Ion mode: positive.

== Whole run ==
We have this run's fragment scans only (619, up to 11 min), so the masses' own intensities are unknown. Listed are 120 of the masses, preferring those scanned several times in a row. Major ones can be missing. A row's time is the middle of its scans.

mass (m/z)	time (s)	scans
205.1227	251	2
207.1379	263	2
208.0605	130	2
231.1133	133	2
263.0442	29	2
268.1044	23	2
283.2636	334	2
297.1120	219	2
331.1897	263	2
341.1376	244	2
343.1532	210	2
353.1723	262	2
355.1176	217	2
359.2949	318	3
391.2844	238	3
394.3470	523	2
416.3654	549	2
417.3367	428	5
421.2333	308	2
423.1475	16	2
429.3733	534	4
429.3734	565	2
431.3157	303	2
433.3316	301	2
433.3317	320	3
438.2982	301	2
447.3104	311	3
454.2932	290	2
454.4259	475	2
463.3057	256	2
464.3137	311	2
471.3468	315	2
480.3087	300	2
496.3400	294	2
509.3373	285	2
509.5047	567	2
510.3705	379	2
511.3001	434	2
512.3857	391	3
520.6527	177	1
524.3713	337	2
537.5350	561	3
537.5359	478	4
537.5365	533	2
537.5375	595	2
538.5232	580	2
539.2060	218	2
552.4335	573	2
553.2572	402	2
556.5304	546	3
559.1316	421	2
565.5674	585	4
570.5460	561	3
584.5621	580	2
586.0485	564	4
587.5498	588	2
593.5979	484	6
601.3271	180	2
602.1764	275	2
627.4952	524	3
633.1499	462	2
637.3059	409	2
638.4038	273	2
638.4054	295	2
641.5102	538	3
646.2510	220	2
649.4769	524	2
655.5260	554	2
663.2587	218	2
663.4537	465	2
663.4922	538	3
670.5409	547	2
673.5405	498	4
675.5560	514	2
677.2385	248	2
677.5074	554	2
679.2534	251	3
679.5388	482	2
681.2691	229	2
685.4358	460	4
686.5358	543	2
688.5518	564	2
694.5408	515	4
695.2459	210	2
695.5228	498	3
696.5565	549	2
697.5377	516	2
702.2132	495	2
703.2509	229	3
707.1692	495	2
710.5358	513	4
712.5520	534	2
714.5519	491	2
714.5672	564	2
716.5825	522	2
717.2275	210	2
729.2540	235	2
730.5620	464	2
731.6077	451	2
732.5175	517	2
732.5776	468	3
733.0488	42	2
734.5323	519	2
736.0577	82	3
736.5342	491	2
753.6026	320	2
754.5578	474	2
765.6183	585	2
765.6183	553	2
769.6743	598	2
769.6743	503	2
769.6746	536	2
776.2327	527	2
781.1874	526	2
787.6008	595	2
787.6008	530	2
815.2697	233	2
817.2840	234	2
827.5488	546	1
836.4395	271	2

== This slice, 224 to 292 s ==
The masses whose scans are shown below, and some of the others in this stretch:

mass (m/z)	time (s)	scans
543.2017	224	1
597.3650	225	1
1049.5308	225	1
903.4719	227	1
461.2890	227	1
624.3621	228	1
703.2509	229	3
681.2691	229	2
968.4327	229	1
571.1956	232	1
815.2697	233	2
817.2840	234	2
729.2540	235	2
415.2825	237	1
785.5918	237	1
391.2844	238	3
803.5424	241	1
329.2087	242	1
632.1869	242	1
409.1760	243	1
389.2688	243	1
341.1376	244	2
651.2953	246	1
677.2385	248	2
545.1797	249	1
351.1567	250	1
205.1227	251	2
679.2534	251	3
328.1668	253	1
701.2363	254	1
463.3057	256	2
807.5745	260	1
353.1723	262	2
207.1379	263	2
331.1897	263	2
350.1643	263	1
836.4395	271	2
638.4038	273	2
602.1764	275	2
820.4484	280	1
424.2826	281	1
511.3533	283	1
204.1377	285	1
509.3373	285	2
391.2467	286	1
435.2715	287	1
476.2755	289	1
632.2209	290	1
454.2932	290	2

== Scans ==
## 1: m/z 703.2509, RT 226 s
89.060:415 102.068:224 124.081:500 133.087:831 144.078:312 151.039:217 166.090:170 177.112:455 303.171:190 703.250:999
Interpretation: Tentative composition C40H40NaO10+. A better scan would help confirm this.
Chance of each structure for C40H40O10 [M+Na]+:
  Ramonanin B, (rel)-, C=C1C(c2ccc(O)c(OC)c2)OC(c2ccc(O)c(OC)c2)C12CCC1=C(C2)C(c2ccc(O)c(OC)c2)OC1c1ccc(O)c(OC)c1: 0.27
  C=C1C(c2ccc(O)c(OC)c2)OC(c2ccc(O)c(OC)c2)C12CCC1=C(C2)C(c2ccc(O)c(CO)c2)OC1c1ccc(O)c(CO)c1: 0.03
  something else: 0.70
Assigned peaks:
  m/z 151.039 C8H7O3+
  m/z 303.171 C20H24NaO+
  m/z 703.250 precursor

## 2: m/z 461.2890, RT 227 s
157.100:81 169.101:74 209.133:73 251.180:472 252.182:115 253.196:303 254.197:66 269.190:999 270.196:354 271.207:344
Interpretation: Ion C27H41O6+, likely [M+H]+ of C27H40O6; structure open.
Assigned peaks:
  m/z 169.101 C13H13+
  m/z 209.133 C16H17+
  m/z 251.180 C19H23+
  m/z 253.196 C19H25+
  m/z 269.190 C19H25O+

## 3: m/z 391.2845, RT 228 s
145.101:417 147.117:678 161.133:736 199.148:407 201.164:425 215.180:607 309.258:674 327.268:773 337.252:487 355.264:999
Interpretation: C24H38O4, seen as [M+H]+. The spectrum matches 12-Ketolithocholic acid, CC(CCC(=O)O)C1CCC2C3CCC4CC(O)CCC4(C)C3CC(=O)C12C (MSI level 2).
Assigned peaks:
  m/z 145.101 C11H13+
  m/z 147.117 C11H15+
  m/z 161.133 C12H17+
  m/z 199.148 C15H19+
  m/z 201.164 C15H21+
  m/z 215.180 C16H23+
  m/z 309.258 C23H33+
  m/z 327.268 C23H35O+ loss of CH2O2 + H2O
  m/z 337.252 C24H33O+ loss of 3 H2O
  m/z 355.264 C24H35O2+ loss of 2 H2O

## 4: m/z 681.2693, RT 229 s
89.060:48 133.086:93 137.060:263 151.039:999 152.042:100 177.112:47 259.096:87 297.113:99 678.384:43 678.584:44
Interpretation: [M+H]+ of C40H40O10; best candidate, uncertain: Ramonanin B, (rel)-, C=C1C(c2ccc(O)c(OC)c2)OC(c2ccc(O)c(OC)c2)C12CCC1=C(C2)C(c2ccc(O)c(OC)c2)OC1c1ccc(O)c(OC)c1.
Chance of each structure for C40H40O10 [M+H]+:
  Ramonanin B, (rel)-, C=C1C(c2ccc(O)c(OC)c2)OC(c2ccc(O)c(OC)c2)C12CCC1=C(C2)C(c2ccc(O)c(OC)c2)OC1c1ccc(O)c(OC)c1: 0.55
  something else: 0.45
Assigned peaks:
  m/z 137.060 C8H9O2+
  m/z 151.039 C8H7O3+
  m/z 259.096 C15H15O4+
  m/z 297.113 C18H17O4+

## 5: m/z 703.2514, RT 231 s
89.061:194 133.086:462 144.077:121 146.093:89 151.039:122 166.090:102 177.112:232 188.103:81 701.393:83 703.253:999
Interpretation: Comes out with scan 4, and the two masses fit one molecule, C40H40O10, as [M+H]+ there and [M+Na]+ here. So this ion is probably C40H40NaO10+.
Chance of each structure for C40H40O10 [M+Na]+:
  Ramonanin B, (rel)-, C=C1C(c2ccc(O)c(OC)c2)OC(c2ccc(O)c(OC)c2)C12CCC1=C(C2)C(c2ccc(O)c(OC)c2)OC1c1ccc(O)c(OC)c1: 0.27
  C=C1C(c2ccc(O)c(OC)c2)OC(c2ccc(O)c(OC)c2)C12CCC1=C(C2)C(c2ccc(O)c(CO)c2)OC1c1ccc(O)c(CO)c1: 0.03
  something else: 0.70
Assigned peaks:
  m/z 151.039 C8H7O3+
  m/z 703.253 precursor

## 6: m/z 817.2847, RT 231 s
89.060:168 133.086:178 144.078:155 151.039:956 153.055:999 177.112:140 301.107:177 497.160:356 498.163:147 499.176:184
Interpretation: Fragments with one fitting formula: 153.055 C8H9O3+, 133.086 C6H13O3+, 89.060 C4H9O2+.

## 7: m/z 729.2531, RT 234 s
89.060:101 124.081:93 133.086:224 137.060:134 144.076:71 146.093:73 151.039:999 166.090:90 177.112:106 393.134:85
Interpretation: Tentative composition C40H41O13+. A better scan would help confirm this.
Assigned peaks:
  m/z 89.060 C4H9O2+
  m/z 133.086 C6H13O3+
  m/z 137.060 C8H9O2+
  m/z 151.039 C8H7O3+
  m/z 177.112 C8H17O4+
  m/z 393.134 C23H21O6+

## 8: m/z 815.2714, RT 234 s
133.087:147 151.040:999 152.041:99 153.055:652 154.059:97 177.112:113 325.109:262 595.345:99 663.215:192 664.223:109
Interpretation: Fragments with one fitting formula: 153.055 C8H9O3+.

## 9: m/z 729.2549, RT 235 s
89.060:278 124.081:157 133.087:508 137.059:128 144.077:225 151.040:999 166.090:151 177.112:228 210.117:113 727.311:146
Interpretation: Ion C40H41O13+, likely [M+H]+ of C40H40O13; structure open. A better scan would help confirm this.
Assigned peaks:
  m/z 89.060 C4H9O2+
  m/z 133.087 C6H13O3+
  m/z 137.059 C8H9O2+
  m/z 151.040 C8H7O3+
  m/z 177.112 C8H17O4+

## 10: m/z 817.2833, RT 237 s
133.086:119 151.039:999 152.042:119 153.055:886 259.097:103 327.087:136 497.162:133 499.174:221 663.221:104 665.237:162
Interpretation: Fragments with one fitting formula: 153.055 C8H9O3+, 133.086 C6H13O3+.

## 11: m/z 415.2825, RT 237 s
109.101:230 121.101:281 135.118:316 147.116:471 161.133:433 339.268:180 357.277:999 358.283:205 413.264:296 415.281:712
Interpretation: [M+Na]+ of C24H40O4; probably ChenoDeoxyCholic acid, CC(CCC(=O)O)C1CCC2C3C(O)CC4CC(O)CCC4(C)C3CCC12C or a near isomer.
Assigned peaks:
  m/z 109.101 C8H13+
  m/z 121.101 C9H13+
  m/z 147.116 C11H15+
  m/z 161.133 C12H17+
  m/z 339.268 C24H35O+
  m/z 357.277 C22H38NaO2+ loss of C2H2O2
  m/z 415.281 precursor

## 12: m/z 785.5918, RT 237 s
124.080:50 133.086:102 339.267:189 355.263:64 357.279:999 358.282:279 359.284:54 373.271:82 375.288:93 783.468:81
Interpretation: Comes out with scan 11, and together they fit one molecule, C24H40O4, as [M+Na]+ there and [2M+H]+ here. Tentatively ChenoDeoxyCholic acid, CC(CCC(=O)O)C1CCC2C3C(O)CC4CC(O)CCC4(C)C3CCC12C or a related isomer (C24H40O4, [2M+H]+). Another ion of the same compound would help confirm this.
Assigned peaks:
  m/z 355.263 C24H35O2+
  m/z 357.279 C24H37O2+

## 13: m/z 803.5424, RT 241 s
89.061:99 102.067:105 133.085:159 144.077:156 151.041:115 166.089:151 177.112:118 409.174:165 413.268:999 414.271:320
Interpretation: This mass peaks at the same time as that of scan 3, and the two masses fit one molecule, C24H38O4, as [M+H]+ there and [2M+Na]+ here. The ion is then C48H76NaO8+.

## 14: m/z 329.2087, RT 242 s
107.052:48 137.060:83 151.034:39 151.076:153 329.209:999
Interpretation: Tentative composition C19H30NaO3+. A better scan would help confirm this.
Chance of each structure for C19H30O3 [M+Na]+:
  8-Paradol, CCCCCCCCCC(=O)CCc1ccc(O)c(OC)c1: 0.21
  something else: 0.79
Assigned peaks:
  m/z 137.060 C8H9O2+
  m/z 151.076 C9H11O2+
  m/z 329.209 precursor

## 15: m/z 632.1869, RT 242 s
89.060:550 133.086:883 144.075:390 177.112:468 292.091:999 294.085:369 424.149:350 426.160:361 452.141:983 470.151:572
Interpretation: Fragments with one fitting formula: 133.086 C6H13O3+, 89.060 C4H9O2+.

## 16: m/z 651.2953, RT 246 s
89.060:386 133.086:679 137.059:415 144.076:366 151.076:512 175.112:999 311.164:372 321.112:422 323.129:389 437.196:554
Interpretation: Fragments with one fitting formula: 151.076 C9H11O2+, 144.076 C5H10N3O2+, 133.086 C6H13O3+, 89.060 C4H9O2+.

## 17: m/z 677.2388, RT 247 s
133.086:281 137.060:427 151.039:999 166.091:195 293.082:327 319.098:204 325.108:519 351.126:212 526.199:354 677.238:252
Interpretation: Fragments with one fitting formula: 137.060 C8H9O2+, 133.086 C6H13O3+.

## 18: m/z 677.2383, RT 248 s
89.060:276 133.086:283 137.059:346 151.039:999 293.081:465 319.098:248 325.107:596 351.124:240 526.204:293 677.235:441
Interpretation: Fragments with one fitting formula: 133.086 C6H13O3+, 89.060 C4H9O2+.

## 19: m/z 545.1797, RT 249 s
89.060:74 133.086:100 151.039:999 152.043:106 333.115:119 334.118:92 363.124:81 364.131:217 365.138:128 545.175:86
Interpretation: Tentative formulas, best first: C23H33N2O11S+ 0.16. Fragments with one fitting formula: 133.086 C6H13O3+, 89.060 C4H9O2+.

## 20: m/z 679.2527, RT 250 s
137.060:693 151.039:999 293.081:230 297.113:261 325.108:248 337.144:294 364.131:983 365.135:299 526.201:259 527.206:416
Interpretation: Fragments with one fitting formula: 137.060 C8H9O2+.

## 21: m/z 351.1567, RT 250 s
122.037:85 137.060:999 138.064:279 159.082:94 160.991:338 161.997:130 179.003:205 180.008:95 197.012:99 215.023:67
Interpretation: Ion C20H24NaO4+, likely [M+Na]+ of C20H24O4; structure open.
Chance of each structure for C20H24O4 [M+Na]+:
  Guaiacin, COc1cc(C2c3cc(O)c(OC)cc3CC(C)C2C)ccc1O: 0.16
  Dihydrodehydrodiisoeugenol, CCCc1cc(OC)c2c(c1)C(C)C(c1ccc(O)c(OC)c1)O2: 0.05
  something else: 0.79
Assigned peaks:
  m/z 137.060 C8H9O2+
  m/z 159.082 C11H11O+

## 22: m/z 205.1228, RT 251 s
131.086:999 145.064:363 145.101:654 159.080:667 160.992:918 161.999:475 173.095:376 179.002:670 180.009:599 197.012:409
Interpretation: Tentative composition C13H17O2+.
Assigned peaks:
  m/z 131.086 C10H11+ loss of C3H6O2
  m/z 145.064 C10H9O+ loss of C3H8O
  m/z 145.101 C11H13+ loss of C2H4O2
  m/z 159.080 C11H11O+ loss of C2H6O
  m/z 173.095 C12H13O+ loss of CH4O

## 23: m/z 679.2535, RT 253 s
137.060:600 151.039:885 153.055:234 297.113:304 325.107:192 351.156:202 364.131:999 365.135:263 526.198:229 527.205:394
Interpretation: Tentative formulas, best first: C26H44N2NaO17+ 0.11; C28H43N2O17+ 0.10. Fragments with one fitting formula: 153.055 C8H9O3+.

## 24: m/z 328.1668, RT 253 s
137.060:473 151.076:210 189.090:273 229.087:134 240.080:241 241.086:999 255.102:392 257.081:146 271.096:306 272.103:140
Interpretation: Reads as calcium adduct ion (CaC14H28N2O4+).

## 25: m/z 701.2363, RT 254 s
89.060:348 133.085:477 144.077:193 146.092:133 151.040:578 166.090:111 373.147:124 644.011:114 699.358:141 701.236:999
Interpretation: Fragments with one fitting formula: 146.092 C5H12N3O2+, 144.077 C5H10N3O2+, 89.060 C4H9O2+.

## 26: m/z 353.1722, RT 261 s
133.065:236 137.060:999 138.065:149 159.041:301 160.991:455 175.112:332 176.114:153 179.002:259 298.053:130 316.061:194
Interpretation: Tentatively dihydroguaiaretic acid, COc1cc(CC(C)C(C)Cc2ccc(O)c(OC)c2)ccc1O or a related isomer (C20H26O4, [M+Na]+).

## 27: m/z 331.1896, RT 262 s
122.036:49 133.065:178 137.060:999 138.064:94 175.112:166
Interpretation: Elutes with scan 26, and together they fit one molecule, C20H26O4, as [M+Na]+ there and [M+H]+ here. [M+H]+ of C20H26O4, probably dihydroguaiaretic acid, COc1cc(CC(C)C(C)Cc2ccc(O)c(OC)c2)ccc1O. Class: Dibenzylbutane lignans.
Chance of each structure for C20H26O4 [M+H]+:
  dihydroguaiaretic acid, COc1cc(CC(C)C(C)Cc2ccc(O)c(OC)c2)ccc1O: 0.73
  something else: 0.27
Assigned peaks:
  m/z 133.065 C9H9O+
  m/z 137.060 C8H9O2+ (piece *Cc1ccc(O)c(OC)c1)
  m/z 175.112 C12H15O+

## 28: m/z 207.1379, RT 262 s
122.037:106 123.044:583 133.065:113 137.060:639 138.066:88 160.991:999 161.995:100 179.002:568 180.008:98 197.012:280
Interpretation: Tentative composition C13H19O2+. This spectrum alone may not be enough to confirm it. Much of the strong signal is not assigned to this ion.

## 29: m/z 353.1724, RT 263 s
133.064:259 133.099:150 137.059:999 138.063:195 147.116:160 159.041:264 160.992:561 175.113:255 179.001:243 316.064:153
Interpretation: Elutes with scan 27, and together they fit one molecule, C20H26O4, as [M+H]+ there and [M+Na]+ here. Tentatively dihydroguaiaretic acid, COc1cc(CC(C)C(C)Cc2ccc(O)c(OC)c2)ccc1O or a related isomer (C20H26O4, [M+Na]+).

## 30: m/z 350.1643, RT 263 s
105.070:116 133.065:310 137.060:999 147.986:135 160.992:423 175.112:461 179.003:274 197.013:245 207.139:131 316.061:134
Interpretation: Fragments with one fitting formula: 105.070 C8H9+.

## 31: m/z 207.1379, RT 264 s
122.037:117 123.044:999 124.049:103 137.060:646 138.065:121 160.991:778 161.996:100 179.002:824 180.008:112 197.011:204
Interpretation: Fragments with one fitting formula: 137.060 C8H9O2+, 123.044 C7H7O2+.

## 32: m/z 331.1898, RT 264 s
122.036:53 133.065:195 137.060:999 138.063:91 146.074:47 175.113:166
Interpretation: Comes out with scan 26, and the two masses fit one molecule, C20H26O4, as [M+Na]+ there and [M+H]+ here. [M+H]+ of C20H26O4, probably dihydroguaiaretic acid, COc1cc(CC(C)C(C)Cc2ccc(O)c(OC)c2)ccc1O.
Chance of each structure for C20H26O4 [M+H]+:
  dihydroguaiaretic acid, COc1cc(CC(C)C(C)Cc2ccc(O)c(OC)c2)ccc1O: 0.73
  something else: 0.27
Assigned peaks:
  m/z 133.065 C9H9O+
  m/z 137.060 C8H9O2+ (piece *Cc1ccc(O)c(OC)c1)
  m/z 175.113 C12H15O+

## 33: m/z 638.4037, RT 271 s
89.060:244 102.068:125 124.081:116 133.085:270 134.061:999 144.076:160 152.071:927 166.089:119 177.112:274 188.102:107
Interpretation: Ion C38H56NO7+, likely [M+H]+ of C38H55NO7; structure open. A better scan would help confirm this.
Chance of each structure for C38H55NO7 [M+H]+:
  CNc1ccccc1C(=O)OC1CC2(C)C(O)CC3(C)C(C(=O)CC4C5(C)CCC(O)C(C)(CO)C5CCC43C)C2CC1(C)C=O: 0.32
  CNc1ccccc1C(=O)OC1CC2(C)C(O)CC3(C)C4(C)CCC5C(C)(CO)C(O)CCC5(C)C4CC4OC43C2CC1(C)C=O: 0.13
  something else: 0.55
Assigned peaks:
  m/z 134.061 C8H8NO+
  m/z 152.071 C8H10NO2+

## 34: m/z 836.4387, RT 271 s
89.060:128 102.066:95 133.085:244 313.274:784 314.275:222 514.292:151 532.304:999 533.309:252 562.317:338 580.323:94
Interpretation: Fragments with one fitting formula: 102.066 C3H8N3O+, 89.060 C4H9O2+.

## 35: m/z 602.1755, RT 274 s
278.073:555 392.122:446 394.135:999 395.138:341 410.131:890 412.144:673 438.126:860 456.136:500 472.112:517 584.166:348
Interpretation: Tentative formulas, best first: C22H36NO16S+ 0.08. Mass differences fit H2O to 584.166.

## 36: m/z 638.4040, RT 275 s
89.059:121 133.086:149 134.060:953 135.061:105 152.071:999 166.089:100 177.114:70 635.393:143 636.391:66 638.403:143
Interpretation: Tentatively CNc1ccccc1C(=O)OC1CC2(C)C(O)CC3(C)C(C(=O)CC4C5(C)CCC(O)C(C)(CO)C5CCC43C)C2CC1(C)C=O or a related isomer (C38H55NO7, [M+H]+). Class: Prenol lipids. A better scan would help confirm this.
Chance of each structure for C38H55NO7 [M+H]+:
  CNc1ccccc1C(=O)OC1CC2(C)C(O)CC3(C)C(C(=O)CC4C5(C)CCC(O)C(C)(CO)C5CCC43C)C2CC1(C)C=O: 0.36
  CNc1ccccc1C(=O)OC1CC2(C)C(O)CC3(C)C4(C)CCC5C(C)(CO)C(O)CCC5(C)C4CC4OC43C2CC1(C)C=O: 0.15
  something else: 0.49
Assigned peaks:
  m/z 134.060 C8H8NO+
  m/z 152.071 C8H10NO2+
  m/z 638.403 precursor

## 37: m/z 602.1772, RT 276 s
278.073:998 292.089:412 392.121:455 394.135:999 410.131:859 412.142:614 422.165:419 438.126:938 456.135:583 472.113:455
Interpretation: Tentative formulas, best first: C31H28N3O10+ 0.16.

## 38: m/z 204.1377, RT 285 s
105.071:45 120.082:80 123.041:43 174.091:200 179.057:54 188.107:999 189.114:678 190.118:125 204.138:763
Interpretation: Ion C13H18NO+, likely [M+H]+ of C13H17NO; structure open.
Assigned peaks:
  m/z 120.082 C8H10N+ loss of C5H8O
  m/z 174.091 C11H12NO+ loss of C2H6
  m/z 188.107 C12H14NO+ loss of CH4
  m/z 189.114 C12H15NO+•
  m/z 204.138 precursor

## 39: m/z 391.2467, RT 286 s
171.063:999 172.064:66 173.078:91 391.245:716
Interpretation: Ion C21H36NaO5+, likely [M+Na]+ of C21H36O5; structure open. Class: Benzene and substituted derivatives.
Assigned peaks:
  m/z 171.063 C6H12NaO4+
  m/z 173.078 C6H14NaO4+
  m/z 391.245 precursor

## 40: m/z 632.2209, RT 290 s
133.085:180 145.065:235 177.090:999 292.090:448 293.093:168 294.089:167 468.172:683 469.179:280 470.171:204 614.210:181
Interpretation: Mass differences fit H2O to 614.210.

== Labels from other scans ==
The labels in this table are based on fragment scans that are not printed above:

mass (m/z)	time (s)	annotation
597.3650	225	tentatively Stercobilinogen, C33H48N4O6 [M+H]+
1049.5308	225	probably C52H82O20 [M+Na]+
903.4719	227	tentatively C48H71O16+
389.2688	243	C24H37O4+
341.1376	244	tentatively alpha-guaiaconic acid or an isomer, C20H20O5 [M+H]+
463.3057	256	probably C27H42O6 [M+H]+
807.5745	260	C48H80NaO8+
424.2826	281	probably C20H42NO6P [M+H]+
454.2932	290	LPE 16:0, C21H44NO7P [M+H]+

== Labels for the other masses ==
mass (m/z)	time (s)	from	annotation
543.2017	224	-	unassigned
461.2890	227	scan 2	probably C27H40O6 [M+H]+
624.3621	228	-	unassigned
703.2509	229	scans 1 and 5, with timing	probably [M+Na]+ of the molecule that gives 681.2691 (tentatively Ramonanin B, (rel)-)
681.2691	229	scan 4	tentatively Ramonanin B, (rel)-, C40H40O10 [M+H]+
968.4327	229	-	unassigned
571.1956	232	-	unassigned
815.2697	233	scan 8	unassigned
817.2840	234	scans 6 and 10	unassigned
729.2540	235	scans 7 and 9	probably C40H40O13 [M+H]+
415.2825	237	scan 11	likely ChenoDeoxyCholic acid or an isomer, C24H40O4 [M+Na]+
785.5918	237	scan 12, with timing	probably [2M+H]+ of the molecule that gives 415.2825 (likely ChenoDeoxyCholic acid or an isomer)
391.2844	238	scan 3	putatively 12-Ketolithocholic acid, C24H38O4 [M+H]+
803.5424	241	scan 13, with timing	probably [2M+Na]+ of the molecule that gives 391.2844 (putatively 12-Ketolithocholic acid)
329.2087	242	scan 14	tentatively C19H30NaO3+
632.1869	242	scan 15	unassigned
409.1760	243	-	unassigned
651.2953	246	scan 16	unassigned
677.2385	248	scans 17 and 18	unassigned
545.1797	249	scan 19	unassigned
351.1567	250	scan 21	probably C20H24O4 [M+Na]+
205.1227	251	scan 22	tentatively C13H17O2+
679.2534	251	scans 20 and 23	unassigned
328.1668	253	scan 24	probably a calcium adduct ion
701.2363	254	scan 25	unassigned
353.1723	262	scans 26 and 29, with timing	probably [M+Na]+ of the molecule that gives 331.1897 (likely dihydroguaiaretic acid)
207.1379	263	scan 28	tentatively C13H19O2+ (the spectrum may be mixed)
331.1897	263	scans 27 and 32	likely dihydroguaiaretic acid, C20H26O4 [M+H]+
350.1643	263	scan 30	unassigned
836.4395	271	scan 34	unassigned
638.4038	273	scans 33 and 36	tentatively CNc1ccccc1C(=O)OC1CC2(C)C(O)CC3(C)C(C(=O)CC4C5(C)CCC(O)C(C)(CO)C5CCC43C)C2CC1(C)C=O or an isomer, C38H55NO7 [M+H]+
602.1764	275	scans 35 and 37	unassigned
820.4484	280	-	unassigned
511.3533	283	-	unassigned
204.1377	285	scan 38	probably C13H17NO [M+H]+
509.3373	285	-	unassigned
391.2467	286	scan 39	probably C21H36O5 [M+Na]+
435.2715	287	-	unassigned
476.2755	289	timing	probably [M+Na]+ of the molecule that gives 454.2932 (LPE 16:0)
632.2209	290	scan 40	unassigned

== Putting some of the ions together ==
- At 229 s, 2 masses probably come from one molecule, tentatively Ramonanin B, (rel)- (C40H40O10): 681.2691 [M+H]+ and 703.2509 [M+Na]+.
- At 237 s, 2 masses probably come from one molecule, likely ChenoDeoxyCholic acid or an isomer (C24H40O4): 415.2825 [M+Na]+ and 785.5918 [2M+H]+.
- At 238 s, 2 masses probably come from one molecule, putatively 12-Ketolithocholic acid (C24H38O4): 391.2844 [M+H]+ and 803.5424 [2M+Na]+.
- At 263 s, 2 masses probably come from one molecule, likely dihydroguaiaretic acid (C20H26O4): 331.1897 [M+H]+ and 353.1723 [M+Na]+.
- At 290 s, 2 masses probably come from one molecule, LPE 16:0 (C21H44NO7P): 454.2932 [M+H]+ and 476.2755 [M+Na]+.